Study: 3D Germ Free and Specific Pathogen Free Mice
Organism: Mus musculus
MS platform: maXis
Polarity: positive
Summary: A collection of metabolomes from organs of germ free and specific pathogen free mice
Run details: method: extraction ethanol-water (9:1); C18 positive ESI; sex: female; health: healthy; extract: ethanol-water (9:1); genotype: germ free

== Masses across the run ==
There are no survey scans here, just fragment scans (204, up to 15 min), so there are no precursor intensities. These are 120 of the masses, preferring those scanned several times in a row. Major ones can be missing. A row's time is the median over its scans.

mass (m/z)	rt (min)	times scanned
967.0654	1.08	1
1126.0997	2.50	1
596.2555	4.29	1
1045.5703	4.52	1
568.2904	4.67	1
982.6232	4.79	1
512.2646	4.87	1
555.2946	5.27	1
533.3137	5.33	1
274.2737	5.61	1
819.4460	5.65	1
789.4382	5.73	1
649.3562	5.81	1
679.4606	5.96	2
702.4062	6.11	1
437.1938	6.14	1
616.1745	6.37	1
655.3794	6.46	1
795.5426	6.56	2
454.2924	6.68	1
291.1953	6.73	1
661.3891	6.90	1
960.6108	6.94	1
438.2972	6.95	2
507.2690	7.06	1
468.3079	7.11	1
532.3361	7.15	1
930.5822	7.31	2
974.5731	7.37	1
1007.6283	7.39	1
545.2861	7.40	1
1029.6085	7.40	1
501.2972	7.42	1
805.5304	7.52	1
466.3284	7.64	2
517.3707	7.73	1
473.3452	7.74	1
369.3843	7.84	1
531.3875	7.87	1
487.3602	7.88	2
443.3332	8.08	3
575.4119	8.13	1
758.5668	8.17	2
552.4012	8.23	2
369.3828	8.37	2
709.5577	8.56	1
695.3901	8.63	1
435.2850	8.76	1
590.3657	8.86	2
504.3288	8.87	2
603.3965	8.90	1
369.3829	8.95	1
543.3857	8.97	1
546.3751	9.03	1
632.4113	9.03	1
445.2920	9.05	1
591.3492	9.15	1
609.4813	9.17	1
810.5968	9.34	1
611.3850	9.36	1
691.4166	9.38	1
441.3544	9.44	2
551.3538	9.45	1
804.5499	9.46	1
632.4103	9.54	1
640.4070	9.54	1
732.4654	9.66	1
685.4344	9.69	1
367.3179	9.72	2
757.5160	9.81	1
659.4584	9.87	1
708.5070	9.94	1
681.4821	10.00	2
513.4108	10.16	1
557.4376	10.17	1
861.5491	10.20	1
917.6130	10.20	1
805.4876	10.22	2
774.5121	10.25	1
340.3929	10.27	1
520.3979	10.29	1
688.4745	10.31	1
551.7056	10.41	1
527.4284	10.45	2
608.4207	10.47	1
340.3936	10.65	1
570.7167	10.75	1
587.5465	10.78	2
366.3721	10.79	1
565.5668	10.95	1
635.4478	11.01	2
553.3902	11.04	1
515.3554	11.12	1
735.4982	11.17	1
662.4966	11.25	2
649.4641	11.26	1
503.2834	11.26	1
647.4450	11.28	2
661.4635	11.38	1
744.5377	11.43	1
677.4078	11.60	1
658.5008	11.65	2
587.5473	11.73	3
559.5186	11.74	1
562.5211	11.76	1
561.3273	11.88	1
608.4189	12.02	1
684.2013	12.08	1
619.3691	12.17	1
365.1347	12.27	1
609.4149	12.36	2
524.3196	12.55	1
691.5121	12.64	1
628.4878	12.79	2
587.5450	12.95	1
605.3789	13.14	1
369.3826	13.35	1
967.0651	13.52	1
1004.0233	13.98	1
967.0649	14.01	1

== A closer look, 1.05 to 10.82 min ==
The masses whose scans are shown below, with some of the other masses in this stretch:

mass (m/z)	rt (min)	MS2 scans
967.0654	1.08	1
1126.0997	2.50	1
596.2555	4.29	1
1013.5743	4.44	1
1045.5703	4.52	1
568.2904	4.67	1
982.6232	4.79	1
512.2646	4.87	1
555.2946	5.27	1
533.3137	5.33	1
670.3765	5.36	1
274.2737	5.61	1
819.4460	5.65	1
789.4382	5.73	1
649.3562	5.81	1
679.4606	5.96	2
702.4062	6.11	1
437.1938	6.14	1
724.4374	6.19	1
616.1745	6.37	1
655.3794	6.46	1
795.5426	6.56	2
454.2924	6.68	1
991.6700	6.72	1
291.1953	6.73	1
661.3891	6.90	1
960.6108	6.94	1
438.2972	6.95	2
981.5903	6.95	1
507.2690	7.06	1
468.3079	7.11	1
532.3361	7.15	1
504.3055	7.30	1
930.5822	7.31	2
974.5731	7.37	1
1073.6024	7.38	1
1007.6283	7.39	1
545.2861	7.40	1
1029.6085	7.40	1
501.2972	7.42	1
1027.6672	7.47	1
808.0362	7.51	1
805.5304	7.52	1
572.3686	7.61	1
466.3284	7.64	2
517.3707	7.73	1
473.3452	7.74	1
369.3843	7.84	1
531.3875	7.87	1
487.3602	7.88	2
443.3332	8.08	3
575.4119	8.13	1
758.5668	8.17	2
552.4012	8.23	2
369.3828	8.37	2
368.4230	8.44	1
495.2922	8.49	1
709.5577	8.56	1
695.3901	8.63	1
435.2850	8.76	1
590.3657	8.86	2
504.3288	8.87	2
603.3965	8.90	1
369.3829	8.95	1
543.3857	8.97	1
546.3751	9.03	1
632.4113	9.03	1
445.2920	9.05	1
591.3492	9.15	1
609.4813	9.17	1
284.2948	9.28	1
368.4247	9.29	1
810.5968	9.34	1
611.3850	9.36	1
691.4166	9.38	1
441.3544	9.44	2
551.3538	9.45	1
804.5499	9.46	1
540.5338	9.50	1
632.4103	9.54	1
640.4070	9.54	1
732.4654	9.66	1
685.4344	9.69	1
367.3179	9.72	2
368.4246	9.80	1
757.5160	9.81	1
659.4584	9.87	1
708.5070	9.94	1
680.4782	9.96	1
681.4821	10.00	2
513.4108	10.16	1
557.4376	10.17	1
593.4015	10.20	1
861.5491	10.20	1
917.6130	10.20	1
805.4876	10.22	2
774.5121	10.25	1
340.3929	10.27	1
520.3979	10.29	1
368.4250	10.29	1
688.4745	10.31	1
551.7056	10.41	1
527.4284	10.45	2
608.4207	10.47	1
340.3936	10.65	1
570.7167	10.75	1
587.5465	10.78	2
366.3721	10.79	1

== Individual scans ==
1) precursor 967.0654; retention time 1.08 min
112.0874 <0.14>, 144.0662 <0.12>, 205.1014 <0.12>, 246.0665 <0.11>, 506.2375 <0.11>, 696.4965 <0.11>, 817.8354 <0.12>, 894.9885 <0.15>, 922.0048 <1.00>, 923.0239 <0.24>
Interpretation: Mass differences fit C2H7N to 922.0048. Low-mass fragments fit 144.0662 C6H10NO3+. No confident formula. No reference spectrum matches.

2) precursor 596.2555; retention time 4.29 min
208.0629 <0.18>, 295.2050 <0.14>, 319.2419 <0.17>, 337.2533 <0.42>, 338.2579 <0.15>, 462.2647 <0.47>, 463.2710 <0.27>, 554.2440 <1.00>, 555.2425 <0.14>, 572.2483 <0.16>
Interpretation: Ion formula probably C26H46NO10S2+. Confidence 0.87. Class: Steroids and steroid derivatives.
Assigned peaks: 208.0629 C7H14NO4S+ | 295.2050 C21H27O+ | 319.2419 C24H31+ | 337.2533 C24H33O+ | 463.2710 C23H43O7S+ | 554.2440 C24H44NO9S2+ (C2H2O lost)
Candidates for C26H45NO10S2 [M+H]+, with the chance of each: 3-Sulfocholyltaurine, CC(CCC(=O)NCCS(=O)(=O)O)C1CCC2C3C(O)CC4CC(OS(=O)(=O)O)CCC4(C)C3CC(O)C12C (0.10) | CC(CCC(=O)NCCS(=O)(=O)O)C1CCC2C3C(OS(=O)(=O)O)CC4CC(O)CCC4(C)C3CC(O)C12C (0.09) | CC(CCC(=O)NCCS(=O)(=O)O)C1CCC2C3C(OS(=O)(=O)O)C(O)C4CC(O)CCC4(C)C3CCC12C (0.05) | not listed (0.76)

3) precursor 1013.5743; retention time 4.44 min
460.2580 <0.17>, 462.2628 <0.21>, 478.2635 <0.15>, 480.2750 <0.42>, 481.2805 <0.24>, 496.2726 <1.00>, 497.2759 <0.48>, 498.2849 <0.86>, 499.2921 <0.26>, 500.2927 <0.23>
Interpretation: Ion formula probably C52H89N2O13S2+. This ion alone may not settle the call. Confidence 0.70.
Assigned peaks: 460.2580 C19H42NO9S+ | 462.2628 C29H36NO4+ | 500.2927 C36H38NO+

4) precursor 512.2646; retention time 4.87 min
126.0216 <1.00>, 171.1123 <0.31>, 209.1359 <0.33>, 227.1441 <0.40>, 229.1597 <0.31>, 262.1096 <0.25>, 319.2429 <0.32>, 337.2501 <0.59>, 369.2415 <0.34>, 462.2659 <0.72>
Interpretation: Ion formula probably C26H42NO7S+. Confidence 0.56. Class: Steroids and steroid derivatives.
Assigned peaks: 126.0216 C2H8NO3S+ | 209.1359 C13H21S+ | 227.1441 C16H19O+ | 229.1597 C16H21O+ | 262.1096 C11H20NO4S+ | 319.2429 C24H31+ | 369.2415 C24H33O3+

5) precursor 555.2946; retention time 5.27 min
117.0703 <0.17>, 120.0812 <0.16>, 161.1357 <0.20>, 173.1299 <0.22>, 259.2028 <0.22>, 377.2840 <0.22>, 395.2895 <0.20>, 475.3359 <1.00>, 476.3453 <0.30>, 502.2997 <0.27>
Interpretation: Low-mass fragments fit 120.0812 C8H10N+, 117.0703 C9H9+. No confident formula. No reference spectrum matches.

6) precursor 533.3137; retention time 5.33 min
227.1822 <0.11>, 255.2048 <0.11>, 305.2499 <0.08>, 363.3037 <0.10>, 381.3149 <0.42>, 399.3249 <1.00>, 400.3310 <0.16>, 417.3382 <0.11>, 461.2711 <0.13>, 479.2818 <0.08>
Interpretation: No confident formula. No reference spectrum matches.

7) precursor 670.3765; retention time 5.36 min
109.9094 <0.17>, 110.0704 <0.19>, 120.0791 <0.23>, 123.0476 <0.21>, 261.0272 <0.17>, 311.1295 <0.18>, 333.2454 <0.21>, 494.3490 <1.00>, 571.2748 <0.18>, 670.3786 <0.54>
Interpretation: Low-mass fragments fit 110.0704 C5H8N3+. No confident formula. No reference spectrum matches.

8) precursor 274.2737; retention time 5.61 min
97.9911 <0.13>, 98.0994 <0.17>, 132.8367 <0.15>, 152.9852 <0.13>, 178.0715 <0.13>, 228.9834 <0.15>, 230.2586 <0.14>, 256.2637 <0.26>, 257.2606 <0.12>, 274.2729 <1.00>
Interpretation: The ion is C16H36NO2+.

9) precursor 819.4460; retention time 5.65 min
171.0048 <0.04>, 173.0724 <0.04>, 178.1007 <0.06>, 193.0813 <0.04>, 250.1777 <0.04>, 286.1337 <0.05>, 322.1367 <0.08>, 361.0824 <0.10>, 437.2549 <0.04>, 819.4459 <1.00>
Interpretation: Ion formula probably C42H68NaO14+. This ion alone may not settle the call.

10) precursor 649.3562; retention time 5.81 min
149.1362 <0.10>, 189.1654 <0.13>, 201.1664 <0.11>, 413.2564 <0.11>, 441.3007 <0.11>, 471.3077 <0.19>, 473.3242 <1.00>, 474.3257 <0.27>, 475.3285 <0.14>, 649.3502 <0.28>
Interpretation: Ion formula probably C33H54NaO11+. Confidence 0.87.
Assigned peaks: 441.3007 C28H41O4+ | 473.3242 C27H46NaO5+ | 649.3502 C33H54NaO11+ precursor

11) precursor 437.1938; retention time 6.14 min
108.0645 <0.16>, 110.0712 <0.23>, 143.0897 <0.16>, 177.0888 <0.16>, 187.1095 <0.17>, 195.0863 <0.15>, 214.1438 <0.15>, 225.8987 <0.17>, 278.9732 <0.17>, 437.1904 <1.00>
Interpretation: Ion formula probably C24H30NaO6+. This ion alone may not settle the call.

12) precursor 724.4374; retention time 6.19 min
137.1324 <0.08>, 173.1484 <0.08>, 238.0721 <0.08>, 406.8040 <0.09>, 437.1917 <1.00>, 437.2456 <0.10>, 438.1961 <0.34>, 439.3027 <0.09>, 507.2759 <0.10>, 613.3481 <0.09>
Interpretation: Low-mass fragments fit 137.1324 C10H17+. No confident formula. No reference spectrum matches.

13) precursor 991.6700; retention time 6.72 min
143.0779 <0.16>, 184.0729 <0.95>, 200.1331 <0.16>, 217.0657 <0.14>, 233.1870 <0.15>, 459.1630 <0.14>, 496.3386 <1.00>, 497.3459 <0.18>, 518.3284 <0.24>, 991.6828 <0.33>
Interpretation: The ion is C48H101N2O14P2+. A better scan would help confirm this. Confidence 0.95.
Assigned peaks: 184.0729 C5H15NO4P+ | 233.1870 C11H25N2O3+ | 496.3386 C24H51NO7P+ | 991.6828 C48H101N2O14P2+ precursor

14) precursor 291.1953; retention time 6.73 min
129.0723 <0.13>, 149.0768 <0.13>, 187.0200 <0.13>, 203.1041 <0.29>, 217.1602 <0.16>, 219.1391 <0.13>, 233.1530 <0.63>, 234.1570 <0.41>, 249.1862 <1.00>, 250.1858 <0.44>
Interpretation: The ion is C18H27O3+. Much of the strong signal is not assigned to this ion.

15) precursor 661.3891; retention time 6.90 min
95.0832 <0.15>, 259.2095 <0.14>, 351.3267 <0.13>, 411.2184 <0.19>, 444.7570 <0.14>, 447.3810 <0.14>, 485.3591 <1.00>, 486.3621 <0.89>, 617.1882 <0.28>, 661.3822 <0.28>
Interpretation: Mass differences fit C6H8O6 to 485.3591. No confident formula. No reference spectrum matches.

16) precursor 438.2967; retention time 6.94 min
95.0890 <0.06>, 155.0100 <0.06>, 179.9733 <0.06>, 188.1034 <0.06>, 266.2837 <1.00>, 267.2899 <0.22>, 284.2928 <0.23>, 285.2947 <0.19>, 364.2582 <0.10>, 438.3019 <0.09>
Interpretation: Probably LPE O-16:1, C21H44NO6P, as [M+H]+. Confidence 0.74.
Assigned peaks: 155.0100 C3H8O5P+ | 266.2837 C18H36N+ | 438.3019 C21H45NO6P+ precursor

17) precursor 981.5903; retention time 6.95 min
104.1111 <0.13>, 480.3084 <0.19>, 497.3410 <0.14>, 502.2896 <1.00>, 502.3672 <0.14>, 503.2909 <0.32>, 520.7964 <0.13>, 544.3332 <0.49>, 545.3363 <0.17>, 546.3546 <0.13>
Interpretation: Ion formula probably C46H92N2NaO14P2+. This ion alone may not settle the call. Confidence 0.68.

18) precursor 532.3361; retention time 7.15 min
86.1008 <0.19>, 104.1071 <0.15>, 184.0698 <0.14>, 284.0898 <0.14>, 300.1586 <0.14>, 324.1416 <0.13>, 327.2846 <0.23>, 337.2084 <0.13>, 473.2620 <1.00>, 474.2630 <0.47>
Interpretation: Ion formula probably C25H52NNaO7P+.

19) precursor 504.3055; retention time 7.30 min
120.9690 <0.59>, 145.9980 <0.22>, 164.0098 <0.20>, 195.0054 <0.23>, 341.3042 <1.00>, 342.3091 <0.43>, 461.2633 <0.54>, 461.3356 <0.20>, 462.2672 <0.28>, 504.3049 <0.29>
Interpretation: A weak lead: LPE 18:0, C23H48NO7P, [M+Na]+.

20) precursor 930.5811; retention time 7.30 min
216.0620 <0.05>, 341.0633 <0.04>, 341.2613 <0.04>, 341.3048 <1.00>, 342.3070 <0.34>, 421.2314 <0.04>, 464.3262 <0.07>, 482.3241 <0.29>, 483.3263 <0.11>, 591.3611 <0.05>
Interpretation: Ion formula probably C50H76N9O8+. Confidence 0.52.
Assigned peaks: 341.3048 C21H41O3+
Candidates for C50H75N9O8 [M+H]+, with the chance of each: CCC(C)C(NC(=O)C(CC(O)C(CC(C)C)NC(=O)C(Cc1cnc[nH]1)N(C)C(=O)C(Cc1ccccc1)NC(=O)C1CCCN1C(=O)OC(C)(C)C)C(C)C)C(=O)NCc1ccccn1 (0.50) | not listed (0.50)

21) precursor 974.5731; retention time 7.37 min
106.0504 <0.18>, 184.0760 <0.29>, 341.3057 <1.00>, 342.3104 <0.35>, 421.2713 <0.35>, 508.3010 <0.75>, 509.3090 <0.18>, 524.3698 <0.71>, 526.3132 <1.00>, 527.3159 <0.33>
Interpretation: Low-mass fragments fit 106.0504 C3H8NO3+. No confident formula. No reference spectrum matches.

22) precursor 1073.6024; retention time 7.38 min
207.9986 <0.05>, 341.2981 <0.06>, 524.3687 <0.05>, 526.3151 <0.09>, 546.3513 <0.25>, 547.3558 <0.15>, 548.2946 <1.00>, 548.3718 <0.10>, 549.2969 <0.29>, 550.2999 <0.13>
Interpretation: The ion is C48H96N2NaO18P2+. This ion alone may not settle the call. Much of the strong signal is not assigned to this ion.

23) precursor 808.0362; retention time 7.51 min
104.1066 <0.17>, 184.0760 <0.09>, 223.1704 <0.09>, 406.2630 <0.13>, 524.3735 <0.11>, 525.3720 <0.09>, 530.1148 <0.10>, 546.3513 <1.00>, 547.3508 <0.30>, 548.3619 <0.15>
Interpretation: Low-mass fragments fit 104.1066 C5H14NO+. No confident formula. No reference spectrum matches.

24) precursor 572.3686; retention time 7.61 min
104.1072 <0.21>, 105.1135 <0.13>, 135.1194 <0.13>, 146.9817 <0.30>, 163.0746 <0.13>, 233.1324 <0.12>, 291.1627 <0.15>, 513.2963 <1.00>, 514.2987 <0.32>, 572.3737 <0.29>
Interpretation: A weak lead: LPC 20:1, C28H56NO7P, [M+Na]+. Confidence 0.57.
Assigned peaks: 104.1072 C5H14NO+ | 146.9817 C2H5NaO4P+ | 163.0746 C10H11O2+ | 233.1324 C18H17+ | 513.2963 C25H47NaO7P+ (C3H9N lost) | 572.3737 C28H56NNaO7P+ precursor

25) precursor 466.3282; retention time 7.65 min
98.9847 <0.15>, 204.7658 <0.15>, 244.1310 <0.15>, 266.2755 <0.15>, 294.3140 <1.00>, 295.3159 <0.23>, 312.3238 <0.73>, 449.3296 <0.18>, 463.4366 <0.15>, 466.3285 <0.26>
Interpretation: The ion is C23H49NO6P+.

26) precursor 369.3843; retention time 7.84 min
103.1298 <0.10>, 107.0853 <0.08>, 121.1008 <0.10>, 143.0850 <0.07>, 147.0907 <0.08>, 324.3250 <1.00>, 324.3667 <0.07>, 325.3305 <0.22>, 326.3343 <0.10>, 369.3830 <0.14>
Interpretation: Ion formula probably C23H49N2O+. Confidence 0.66.
Assigned peaks: 107.0853 C8H11+ | 121.1008 C9H13+ | 324.3250 C21H42NO+ (C2H7N lost) | 369.3830 C23H49N2O+ precursor
Candidates for C23H48N2O [M+H]+, with the chance of each: Stearamidopropyl dimethylamine, CCCCCCCCCCCCCCCCCC(=O)NCCCN(C)C (0.23) | N-[3-(dimethylamino)propyl]-16-methylheptadecanamide, CC(C)CCCCCCCCCCCCCCC(=O)NCCCN(C)C (0.05) | not listed (0.72)

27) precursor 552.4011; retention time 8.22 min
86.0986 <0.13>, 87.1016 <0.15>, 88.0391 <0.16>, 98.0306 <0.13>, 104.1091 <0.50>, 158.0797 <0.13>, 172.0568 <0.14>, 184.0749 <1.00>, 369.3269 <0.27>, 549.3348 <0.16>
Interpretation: A weak lead: LPC 20:0, C28H58NO7P, [M+H]+.

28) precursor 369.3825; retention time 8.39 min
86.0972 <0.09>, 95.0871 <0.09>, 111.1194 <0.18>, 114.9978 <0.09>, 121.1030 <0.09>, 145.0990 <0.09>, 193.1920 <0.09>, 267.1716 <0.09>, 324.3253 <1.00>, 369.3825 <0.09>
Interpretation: Ion formula probably C23H49N2O+. Confidence 0.66.
Assigned peaks: 86.0972 C5H12N+ | 324.3253 C21H42NO+ (C2H7N lost) | 369.3825 C23H49N2O+ precursor
Candidates for C23H48N2O [M+H]+, with the chance of each: Stearamidopropyl dimethylamine, CCCCCCCCCCCCCCCCCC(=O)NCCCN(C)C (0.46) | N-[3-(dimethylamino)propyl]-16-methylheptadecanamide, CC(C)CCCCCCCCCCCCCCC(=O)NCCCN(C)C (0.07) | not listed (0.47)

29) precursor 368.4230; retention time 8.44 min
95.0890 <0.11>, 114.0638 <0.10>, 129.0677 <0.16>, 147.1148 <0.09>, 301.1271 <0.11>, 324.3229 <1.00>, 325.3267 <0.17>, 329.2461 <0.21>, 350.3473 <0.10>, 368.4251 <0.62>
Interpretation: Ion formula probably C25H54N+. A better scan would help confirm this. Much of the strong signal is not assigned to this ion.

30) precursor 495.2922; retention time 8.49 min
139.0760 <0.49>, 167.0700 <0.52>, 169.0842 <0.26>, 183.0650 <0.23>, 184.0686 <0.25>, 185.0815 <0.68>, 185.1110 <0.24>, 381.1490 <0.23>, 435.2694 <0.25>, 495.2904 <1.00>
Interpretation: Ion formula probably C25H44NaO8+.

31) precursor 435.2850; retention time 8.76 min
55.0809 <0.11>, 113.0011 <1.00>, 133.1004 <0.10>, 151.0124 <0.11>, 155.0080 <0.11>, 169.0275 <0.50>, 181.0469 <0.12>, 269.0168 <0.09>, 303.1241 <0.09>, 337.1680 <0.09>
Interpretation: Low-mass fragments fit 133.1004 C10H13+. No confident formula. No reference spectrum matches.

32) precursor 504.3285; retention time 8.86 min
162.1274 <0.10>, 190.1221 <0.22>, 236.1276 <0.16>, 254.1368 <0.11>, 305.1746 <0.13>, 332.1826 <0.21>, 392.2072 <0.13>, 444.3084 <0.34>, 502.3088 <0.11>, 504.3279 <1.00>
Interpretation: Mass differences fit C2H4O2 to 444.3084. Low-mass fragments fit 162.1274 C11H16N+. No confident formula. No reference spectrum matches.

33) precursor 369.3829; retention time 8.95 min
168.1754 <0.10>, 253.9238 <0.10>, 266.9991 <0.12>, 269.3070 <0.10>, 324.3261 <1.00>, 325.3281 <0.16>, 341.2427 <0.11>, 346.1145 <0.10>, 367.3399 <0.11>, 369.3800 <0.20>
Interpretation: Likely formula C23H48N2O ([M+H]+, ion C23H49N2O+). Confidence 0.75.
Assigned peaks: 168.1754 C11H22N+ | 324.3261 C21H42NO+ (C2H7N lost) | 369.3800 C23H49N2O+ precursor
Candidates for C23H48N2O [M+H]+, with the chance of each: Stearamidopropyl dimethylamine, CCCCCCCCCCCCCCCCCC(=O)NCCCN(C)C (0.41) | N-[3-(dimethylamino)propyl]-16-methylheptadecanamide, CC(C)CCCCCCCCCCCCCCC(=O)NCCCN(C)C (0.11) | not listed (0.48)

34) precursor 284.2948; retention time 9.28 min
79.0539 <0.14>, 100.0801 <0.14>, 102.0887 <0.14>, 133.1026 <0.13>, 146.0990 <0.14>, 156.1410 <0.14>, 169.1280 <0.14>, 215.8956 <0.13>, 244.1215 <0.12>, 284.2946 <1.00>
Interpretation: Ion formula probably C18H38NO+. Much of the strong signal is not assigned to this ion.

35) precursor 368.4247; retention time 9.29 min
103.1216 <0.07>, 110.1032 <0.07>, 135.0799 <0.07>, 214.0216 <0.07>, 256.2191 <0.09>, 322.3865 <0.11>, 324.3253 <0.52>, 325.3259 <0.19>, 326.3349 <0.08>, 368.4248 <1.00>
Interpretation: Ion formula probably C25H54N+.

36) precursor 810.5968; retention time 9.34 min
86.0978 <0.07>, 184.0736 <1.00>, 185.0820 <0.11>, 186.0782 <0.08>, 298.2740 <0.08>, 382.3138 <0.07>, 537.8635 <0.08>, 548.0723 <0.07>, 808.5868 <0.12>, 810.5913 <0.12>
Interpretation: Probably PC 38:4, C46H84NO8P, as [M+H]+. Confidence 0.83.
Assigned peaks: 184.0736 C5H15NO4P+ | 298.2740 C18H36NO2+ | 810.5913 C46H85NO8P+ precursor

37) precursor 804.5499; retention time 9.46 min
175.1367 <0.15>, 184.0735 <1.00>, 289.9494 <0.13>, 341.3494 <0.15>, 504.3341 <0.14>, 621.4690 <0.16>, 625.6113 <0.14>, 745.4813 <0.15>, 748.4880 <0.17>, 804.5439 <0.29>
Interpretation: Ion formula probably C46H79NO8P+. A better scan would help confirm this.

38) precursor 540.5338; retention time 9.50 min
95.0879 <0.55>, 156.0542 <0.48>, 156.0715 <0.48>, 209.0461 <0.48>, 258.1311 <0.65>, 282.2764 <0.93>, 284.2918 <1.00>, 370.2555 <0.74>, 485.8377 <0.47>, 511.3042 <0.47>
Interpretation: Ion formula probably C34H70NO3+. Much of the strong signal is not assigned to this ion.

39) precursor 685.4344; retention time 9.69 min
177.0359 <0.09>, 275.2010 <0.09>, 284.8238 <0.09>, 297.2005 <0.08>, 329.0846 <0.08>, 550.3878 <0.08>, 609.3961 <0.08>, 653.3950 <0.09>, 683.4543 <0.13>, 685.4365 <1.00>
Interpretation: The ion is C42H63NaO4P+. This ion alone may not settle the call.

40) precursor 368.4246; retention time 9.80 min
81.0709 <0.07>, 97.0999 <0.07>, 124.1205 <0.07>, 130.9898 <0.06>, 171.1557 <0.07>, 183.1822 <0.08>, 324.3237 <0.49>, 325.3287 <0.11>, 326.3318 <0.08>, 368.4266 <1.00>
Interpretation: Ion formula probably C25H54N+.

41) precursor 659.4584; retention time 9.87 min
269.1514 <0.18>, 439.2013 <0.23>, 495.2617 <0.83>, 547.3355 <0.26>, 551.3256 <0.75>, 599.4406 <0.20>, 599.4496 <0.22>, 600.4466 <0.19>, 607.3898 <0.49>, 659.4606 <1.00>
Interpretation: Mass differences fit C2H4O2 to 599.4406. No confident formula. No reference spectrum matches.

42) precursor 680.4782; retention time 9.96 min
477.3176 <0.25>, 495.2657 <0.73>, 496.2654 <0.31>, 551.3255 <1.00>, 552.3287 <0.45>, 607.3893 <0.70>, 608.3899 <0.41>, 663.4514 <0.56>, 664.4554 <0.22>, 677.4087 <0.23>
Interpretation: Ion formula probably C42H67NO4P+. Confidence 0.74. Class: Organic phosphoric acids and derivatives.
Assigned peaks: 495.2657 C30H40O4P+ | 551.3255 C34H48O4P+ | 607.3893 C38H56O4P+ (C4H11N lost) | 608.3899 C37H55NO4P+ (C5H12 lost) | 663.4514 C42H64O4P+ (NH3 lost)

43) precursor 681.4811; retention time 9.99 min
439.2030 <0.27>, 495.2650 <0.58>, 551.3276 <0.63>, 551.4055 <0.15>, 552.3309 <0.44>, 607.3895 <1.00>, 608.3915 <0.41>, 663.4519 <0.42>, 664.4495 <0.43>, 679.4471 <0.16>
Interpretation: Ion formula probably C42H67NO4P+. The selected precursor is its M+1 isotope peak. Confidence 0.79.

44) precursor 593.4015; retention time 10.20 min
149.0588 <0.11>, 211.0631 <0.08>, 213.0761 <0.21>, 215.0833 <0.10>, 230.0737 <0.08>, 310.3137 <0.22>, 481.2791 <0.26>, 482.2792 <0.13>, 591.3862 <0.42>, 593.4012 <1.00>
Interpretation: The ion is C32H58NaO8+. A better scan would help confirm this.

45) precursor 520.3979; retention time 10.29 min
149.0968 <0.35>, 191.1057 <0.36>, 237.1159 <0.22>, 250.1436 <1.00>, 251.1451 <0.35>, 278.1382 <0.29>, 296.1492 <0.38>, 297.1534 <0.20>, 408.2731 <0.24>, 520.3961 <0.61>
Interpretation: Low-mass fragments fit 149.0968 C10H13O+. No confident formula. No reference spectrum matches.

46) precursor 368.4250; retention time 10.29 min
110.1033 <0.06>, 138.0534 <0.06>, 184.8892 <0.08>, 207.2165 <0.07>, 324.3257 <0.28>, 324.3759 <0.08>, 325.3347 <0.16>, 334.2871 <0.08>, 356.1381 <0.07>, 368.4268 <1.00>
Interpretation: Ion formula probably C25H54N+.

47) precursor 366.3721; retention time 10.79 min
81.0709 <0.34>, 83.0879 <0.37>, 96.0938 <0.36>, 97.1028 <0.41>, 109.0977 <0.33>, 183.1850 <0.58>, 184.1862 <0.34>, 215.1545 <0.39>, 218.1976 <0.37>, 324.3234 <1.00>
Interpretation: Ion formula probably C24H48NO+. A better scan would help confirm this. Much of the strong signal is not assigned to this ion.

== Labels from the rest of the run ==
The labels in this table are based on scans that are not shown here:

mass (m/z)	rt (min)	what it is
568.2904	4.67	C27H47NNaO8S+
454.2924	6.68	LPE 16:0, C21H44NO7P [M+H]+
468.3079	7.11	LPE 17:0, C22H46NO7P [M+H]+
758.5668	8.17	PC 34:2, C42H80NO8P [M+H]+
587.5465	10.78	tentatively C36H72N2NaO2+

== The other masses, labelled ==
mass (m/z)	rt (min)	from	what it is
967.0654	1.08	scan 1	unassigned
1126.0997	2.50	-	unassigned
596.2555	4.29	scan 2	tentatively C26H46NO10S2+
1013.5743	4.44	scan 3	tentatively C52H89N2O13S2+
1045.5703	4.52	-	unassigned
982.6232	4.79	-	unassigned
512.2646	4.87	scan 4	tentatively C26H42NO7S+
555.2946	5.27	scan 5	unassigned
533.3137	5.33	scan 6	unassigned
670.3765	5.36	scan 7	unassigned
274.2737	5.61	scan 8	probably C16H36NO2+
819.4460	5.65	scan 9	tentatively C42H68NaO14+
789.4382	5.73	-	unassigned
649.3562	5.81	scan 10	tentatively C33H54NaO11+
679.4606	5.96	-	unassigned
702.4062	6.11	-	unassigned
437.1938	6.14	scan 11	tentatively C24H30NaO6+
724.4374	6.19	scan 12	unassigned
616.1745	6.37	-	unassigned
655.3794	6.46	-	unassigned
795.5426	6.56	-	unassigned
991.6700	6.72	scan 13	probably C48H101N2O14P2+
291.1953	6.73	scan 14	probably C18H27O3+ (the spectrum may be mixed)
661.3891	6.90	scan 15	unassigned
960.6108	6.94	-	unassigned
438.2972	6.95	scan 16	likely LPE O-16:1, C21H44NO6P [M+H]+
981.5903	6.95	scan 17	tentatively C46H92N2NaO14P2+
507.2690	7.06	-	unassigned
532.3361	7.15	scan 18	tentatively C25H52NNaO7P+
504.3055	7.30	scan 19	tentatively LPE 18:0, C23H48NO7P [M+Na]+
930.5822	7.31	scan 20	tentatively C50H76N9O8+
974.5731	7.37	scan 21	unassigned
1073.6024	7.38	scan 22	probably C48H96N2NaO18P2+ (the spectrum may be mixed)
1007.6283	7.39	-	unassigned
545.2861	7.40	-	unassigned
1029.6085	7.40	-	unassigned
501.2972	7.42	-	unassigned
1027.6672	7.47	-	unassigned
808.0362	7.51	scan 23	unassigned
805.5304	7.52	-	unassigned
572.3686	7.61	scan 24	tentatively LPC 20:1, C28H56NO7P [M+Na]+
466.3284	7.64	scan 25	probably C23H49NO6P+
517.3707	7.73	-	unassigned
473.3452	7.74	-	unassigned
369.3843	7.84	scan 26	tentatively C23H49N2O+
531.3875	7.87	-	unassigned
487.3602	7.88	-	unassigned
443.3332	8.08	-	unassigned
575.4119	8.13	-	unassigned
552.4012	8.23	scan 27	tentatively LPC 20:0, C28H58NO7P [M+H]+
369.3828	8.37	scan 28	tentatively C23H49N2O+
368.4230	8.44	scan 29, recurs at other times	tentatively C25H54N+ (the spectrum may be mixed) (perhaps background, or a peak's tail)
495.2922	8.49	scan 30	tentatively C25H44NaO8+
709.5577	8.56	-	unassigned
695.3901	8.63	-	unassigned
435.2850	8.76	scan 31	unassigned
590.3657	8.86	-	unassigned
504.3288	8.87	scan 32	unassigned
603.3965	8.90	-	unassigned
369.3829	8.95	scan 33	probably C23H48N2O [M+H]+
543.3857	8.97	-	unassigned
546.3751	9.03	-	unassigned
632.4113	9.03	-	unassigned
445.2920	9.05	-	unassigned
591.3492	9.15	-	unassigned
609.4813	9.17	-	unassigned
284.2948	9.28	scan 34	tentatively C18H38NO+ (the spectrum may be mixed)
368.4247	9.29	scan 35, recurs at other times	tentatively C25H54N+ (perhaps background, or a peak's tail)
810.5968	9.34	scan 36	likely PC 38:4, C46H84NO8P [M+H]+
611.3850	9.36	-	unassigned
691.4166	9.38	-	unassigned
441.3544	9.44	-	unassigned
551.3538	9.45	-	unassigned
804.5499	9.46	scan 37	tentatively C46H79NO8P+
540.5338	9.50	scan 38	tentatively C34H70NO3+ (the spectrum may be mixed)
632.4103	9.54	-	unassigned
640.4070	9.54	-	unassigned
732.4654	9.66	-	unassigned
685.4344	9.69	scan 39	probably C42H63NaO4P+
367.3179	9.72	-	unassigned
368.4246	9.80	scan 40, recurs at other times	tentatively C25H54N+ (perhaps background, or a peak's tail)
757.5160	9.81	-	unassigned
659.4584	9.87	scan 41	unassigned
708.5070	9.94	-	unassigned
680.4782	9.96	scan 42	tentatively C42H67NO4P+
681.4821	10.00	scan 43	perhaps an isotope peak of C42H67NO4P+
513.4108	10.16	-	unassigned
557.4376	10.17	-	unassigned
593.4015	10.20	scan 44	probably C32H58NaO8+
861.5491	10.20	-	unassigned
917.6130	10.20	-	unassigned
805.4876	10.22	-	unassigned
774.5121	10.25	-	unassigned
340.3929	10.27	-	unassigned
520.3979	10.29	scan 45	unassigned
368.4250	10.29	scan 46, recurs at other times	tentatively C25H54N+ (perhaps background, or a peak's tail)
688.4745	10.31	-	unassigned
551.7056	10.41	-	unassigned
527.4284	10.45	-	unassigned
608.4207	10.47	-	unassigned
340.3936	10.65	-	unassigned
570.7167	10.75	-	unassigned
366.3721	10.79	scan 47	tentatively C24H48NO+ (the spectrum may be mixed)